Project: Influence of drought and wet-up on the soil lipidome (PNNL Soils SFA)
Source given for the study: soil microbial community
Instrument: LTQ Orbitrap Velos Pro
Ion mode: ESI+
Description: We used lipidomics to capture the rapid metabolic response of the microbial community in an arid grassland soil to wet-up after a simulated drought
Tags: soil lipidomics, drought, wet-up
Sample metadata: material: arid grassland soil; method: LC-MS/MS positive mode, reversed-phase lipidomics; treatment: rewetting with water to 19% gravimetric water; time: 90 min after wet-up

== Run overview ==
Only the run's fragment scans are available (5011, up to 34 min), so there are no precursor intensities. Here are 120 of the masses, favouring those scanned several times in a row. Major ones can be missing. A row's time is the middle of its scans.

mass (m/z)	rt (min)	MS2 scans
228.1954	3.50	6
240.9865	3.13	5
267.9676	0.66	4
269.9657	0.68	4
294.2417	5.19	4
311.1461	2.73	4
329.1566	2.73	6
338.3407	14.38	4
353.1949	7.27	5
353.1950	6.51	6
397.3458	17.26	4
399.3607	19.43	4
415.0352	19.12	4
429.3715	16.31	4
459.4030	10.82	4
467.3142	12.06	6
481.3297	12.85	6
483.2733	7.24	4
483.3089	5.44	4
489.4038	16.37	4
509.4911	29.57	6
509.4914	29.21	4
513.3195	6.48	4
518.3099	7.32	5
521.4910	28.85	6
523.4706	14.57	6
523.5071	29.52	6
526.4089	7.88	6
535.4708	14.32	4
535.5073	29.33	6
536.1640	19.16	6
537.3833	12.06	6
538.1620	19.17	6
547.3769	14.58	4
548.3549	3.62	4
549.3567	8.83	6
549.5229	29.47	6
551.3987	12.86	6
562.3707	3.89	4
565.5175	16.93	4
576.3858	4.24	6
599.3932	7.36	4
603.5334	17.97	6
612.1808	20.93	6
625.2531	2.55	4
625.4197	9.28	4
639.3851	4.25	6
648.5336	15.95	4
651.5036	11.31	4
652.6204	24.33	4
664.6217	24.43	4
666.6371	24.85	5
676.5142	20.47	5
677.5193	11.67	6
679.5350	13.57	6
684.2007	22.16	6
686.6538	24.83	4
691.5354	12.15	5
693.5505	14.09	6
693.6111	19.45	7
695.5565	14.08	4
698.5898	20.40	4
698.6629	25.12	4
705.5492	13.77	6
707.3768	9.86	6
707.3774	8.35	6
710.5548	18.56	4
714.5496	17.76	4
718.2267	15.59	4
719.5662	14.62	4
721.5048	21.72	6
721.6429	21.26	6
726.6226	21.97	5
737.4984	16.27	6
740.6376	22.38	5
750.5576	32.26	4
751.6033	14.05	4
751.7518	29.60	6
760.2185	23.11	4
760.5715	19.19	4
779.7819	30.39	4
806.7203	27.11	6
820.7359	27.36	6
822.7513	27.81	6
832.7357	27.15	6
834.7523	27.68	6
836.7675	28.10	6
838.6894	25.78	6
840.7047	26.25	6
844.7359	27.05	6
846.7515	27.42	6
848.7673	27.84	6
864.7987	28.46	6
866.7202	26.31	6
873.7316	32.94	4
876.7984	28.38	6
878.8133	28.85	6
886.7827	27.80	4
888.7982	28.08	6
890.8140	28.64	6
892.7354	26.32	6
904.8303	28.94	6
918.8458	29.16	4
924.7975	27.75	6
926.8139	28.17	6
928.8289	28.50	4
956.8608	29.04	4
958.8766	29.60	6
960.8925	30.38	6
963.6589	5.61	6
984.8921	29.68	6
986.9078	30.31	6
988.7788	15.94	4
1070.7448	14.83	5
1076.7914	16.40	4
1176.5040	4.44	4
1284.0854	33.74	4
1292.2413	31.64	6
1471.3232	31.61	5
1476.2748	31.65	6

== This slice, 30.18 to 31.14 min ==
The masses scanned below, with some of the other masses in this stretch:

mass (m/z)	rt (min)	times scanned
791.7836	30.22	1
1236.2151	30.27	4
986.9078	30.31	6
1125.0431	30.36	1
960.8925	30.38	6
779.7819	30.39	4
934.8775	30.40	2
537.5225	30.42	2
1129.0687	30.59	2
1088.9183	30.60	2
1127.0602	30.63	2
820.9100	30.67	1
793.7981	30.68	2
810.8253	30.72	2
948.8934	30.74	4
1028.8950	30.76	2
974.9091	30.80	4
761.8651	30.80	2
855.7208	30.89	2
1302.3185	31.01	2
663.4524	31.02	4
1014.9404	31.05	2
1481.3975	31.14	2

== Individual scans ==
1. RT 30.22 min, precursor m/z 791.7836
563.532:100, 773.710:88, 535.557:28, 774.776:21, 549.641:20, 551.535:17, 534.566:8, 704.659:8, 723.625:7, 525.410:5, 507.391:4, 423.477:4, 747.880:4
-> Best ion formula, uncertain: C52H103O4+. Another ion of the same compound would help confirm this.

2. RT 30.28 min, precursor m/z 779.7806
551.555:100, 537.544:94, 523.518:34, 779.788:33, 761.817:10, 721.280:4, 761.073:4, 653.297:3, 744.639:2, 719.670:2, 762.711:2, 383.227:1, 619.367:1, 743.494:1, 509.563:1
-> Best ion formula, uncertain: C51H103O4+. A better scan would help confirm this. Much of the strong signal is not assigned to this ion.

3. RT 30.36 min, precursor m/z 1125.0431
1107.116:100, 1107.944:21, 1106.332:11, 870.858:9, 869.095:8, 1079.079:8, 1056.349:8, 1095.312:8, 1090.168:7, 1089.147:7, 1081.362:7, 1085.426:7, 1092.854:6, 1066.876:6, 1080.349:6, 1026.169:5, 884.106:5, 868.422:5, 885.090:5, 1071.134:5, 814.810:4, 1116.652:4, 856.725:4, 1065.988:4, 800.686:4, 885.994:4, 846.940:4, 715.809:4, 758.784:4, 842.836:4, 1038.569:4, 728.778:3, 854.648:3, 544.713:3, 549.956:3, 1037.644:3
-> Best ion formula, uncertain: C48H30KO30+.

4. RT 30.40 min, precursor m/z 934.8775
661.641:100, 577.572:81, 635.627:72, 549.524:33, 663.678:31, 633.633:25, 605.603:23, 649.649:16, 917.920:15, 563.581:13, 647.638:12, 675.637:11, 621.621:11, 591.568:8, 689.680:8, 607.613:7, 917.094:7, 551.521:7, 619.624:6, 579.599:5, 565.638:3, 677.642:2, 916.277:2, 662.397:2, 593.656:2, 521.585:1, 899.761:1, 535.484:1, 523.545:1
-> Best ion formula, uncertain: C59H116NO6+.

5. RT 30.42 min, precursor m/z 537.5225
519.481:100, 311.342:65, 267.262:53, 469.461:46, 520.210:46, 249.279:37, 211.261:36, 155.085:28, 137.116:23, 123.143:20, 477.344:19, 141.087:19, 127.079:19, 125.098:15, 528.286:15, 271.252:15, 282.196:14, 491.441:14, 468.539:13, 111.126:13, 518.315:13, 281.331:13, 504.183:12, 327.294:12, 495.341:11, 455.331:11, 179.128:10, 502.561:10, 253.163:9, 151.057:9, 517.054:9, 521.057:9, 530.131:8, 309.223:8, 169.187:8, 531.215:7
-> Neutral losses: C5H8 to 469.461. Low-mass fragments fit 155.085 C12H11+. No formula scored well. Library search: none.

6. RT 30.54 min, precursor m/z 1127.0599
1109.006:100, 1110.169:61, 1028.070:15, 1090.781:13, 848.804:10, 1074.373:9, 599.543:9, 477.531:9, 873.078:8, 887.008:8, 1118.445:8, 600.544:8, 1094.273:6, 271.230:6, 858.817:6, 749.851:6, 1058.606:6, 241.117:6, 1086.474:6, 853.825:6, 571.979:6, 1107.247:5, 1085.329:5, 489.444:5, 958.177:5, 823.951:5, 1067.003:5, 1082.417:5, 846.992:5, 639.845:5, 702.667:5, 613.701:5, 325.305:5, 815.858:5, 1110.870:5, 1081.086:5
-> Best ion formula, uncertain: C73H140NO6+. A better scan would help confirm this.

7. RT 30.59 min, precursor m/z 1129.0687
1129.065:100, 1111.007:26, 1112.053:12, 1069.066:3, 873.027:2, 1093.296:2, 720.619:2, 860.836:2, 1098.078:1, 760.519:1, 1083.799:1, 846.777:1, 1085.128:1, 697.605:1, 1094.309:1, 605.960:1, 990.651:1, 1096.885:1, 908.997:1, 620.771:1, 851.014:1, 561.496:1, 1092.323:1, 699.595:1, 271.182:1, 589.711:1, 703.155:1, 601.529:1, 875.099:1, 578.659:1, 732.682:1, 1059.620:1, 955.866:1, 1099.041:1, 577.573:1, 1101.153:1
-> Best ion formula, uncertain: C73H140NO6+. The selected precursor is its M+2 isotope peak.

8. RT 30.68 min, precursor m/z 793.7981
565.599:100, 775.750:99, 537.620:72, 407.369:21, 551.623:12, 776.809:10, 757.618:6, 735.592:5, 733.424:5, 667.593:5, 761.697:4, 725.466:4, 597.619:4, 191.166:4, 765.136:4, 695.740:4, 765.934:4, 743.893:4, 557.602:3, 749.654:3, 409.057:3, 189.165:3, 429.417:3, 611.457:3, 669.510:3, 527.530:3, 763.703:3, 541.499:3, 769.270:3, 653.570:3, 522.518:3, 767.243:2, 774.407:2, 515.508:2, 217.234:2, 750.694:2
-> Best ion formula, uncertain: C52H105O4+. A better scan would help confirm this.

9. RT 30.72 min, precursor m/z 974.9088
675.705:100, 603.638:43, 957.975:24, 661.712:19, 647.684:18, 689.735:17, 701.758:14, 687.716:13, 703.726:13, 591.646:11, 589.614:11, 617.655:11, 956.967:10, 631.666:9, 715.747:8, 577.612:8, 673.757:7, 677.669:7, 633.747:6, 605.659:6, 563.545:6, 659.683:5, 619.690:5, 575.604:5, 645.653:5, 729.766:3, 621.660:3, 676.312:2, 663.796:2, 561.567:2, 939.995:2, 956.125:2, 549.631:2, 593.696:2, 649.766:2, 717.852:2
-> Best ion formula, uncertain: C62H120NO6+.

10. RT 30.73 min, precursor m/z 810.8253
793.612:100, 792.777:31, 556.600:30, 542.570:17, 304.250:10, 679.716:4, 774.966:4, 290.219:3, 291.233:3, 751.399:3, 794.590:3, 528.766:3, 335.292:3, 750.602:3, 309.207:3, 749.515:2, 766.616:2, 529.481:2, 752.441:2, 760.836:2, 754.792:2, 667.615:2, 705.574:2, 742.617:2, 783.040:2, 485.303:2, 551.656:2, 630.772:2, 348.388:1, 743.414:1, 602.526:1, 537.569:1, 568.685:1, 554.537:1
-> Best ion formula, uncertain: C52H108NO4+. Another ion of the same compound would help confirm this.

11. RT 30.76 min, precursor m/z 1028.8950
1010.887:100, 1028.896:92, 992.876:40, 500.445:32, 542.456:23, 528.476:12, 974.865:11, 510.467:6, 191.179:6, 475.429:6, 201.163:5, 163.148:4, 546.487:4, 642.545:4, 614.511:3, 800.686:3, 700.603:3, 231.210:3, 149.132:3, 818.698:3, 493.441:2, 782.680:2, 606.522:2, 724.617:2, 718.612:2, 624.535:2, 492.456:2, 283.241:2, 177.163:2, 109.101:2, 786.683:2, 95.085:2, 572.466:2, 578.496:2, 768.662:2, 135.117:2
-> Neutral losses: H2O to 1010.887, 2 H2O to 992.876, 3 H2O to 974.865. No formula scored well. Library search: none.

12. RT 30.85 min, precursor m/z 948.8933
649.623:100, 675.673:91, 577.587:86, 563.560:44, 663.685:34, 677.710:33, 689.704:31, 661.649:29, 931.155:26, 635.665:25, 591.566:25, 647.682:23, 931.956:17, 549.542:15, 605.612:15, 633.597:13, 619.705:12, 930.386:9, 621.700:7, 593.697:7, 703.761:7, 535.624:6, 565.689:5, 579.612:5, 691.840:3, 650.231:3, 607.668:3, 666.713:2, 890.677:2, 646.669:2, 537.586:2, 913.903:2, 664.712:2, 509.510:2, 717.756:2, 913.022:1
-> Best ion formula, uncertain: C60H118NO6+.

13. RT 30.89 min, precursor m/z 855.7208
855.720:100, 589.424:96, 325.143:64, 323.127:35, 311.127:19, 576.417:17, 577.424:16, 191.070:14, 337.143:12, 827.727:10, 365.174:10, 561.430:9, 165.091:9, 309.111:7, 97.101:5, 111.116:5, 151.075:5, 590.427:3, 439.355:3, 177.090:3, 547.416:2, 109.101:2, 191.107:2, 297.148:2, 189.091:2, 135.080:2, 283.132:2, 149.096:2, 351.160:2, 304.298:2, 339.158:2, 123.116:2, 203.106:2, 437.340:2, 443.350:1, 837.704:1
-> Neutral losses: CO to 827.727. Low-mass fragments fit 111.116 C8H15+, 97.101 C7H13+. No formula scored well. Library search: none.

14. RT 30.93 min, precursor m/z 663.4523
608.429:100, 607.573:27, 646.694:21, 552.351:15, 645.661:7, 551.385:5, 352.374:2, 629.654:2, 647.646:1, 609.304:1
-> The ion is C42H64O4P+. A better scan would help confirm this. Much of the strong signal is not assigned to this ion.

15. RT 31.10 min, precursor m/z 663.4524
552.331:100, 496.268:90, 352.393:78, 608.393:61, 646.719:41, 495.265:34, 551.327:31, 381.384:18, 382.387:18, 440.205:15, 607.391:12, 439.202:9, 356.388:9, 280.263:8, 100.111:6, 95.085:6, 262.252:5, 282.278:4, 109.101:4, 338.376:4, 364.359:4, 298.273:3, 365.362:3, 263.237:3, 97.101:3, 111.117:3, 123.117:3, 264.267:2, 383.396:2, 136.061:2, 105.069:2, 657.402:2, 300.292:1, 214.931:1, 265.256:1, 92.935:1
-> The ion is C42H64O4P+. Much of the strong signal is not assigned to this ion.

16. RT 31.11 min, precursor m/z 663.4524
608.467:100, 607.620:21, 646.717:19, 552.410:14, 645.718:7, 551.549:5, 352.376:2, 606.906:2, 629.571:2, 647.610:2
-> The ion is C42H64O4P+. A better scan would help confirm this. Much of the strong signal is not assigned to this ion.

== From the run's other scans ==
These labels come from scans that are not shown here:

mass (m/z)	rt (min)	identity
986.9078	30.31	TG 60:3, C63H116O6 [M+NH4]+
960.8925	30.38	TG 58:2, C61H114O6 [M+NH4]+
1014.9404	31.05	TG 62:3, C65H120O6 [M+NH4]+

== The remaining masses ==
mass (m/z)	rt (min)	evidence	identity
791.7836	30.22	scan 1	tentatively C52H103O4+
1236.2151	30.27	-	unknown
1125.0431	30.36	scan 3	tentatively C48H30KO30+
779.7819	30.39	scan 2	tentatively C51H103O4+ (the spectrum may be mixed)
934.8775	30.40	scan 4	tentatively C59H116NO6+
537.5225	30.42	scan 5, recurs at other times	unknown (perhaps background, or a peak's tail)
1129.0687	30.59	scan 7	perhaps an isotope peak of C73H140NO6+
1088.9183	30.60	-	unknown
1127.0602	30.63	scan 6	tentatively C73H140NO6+
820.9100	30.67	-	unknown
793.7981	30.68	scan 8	tentatively C52H105O4+
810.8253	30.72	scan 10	tentatively C52H108NO4+
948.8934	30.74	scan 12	tentatively C60H118NO6+
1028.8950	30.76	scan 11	unknown
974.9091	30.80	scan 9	tentatively C62H120NO6+
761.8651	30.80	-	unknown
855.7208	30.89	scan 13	unknown
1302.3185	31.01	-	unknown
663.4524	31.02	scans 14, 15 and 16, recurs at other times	probably C42H64O4P+ (the spectrum may be mixed) (perhaps background, or a peak's tail)
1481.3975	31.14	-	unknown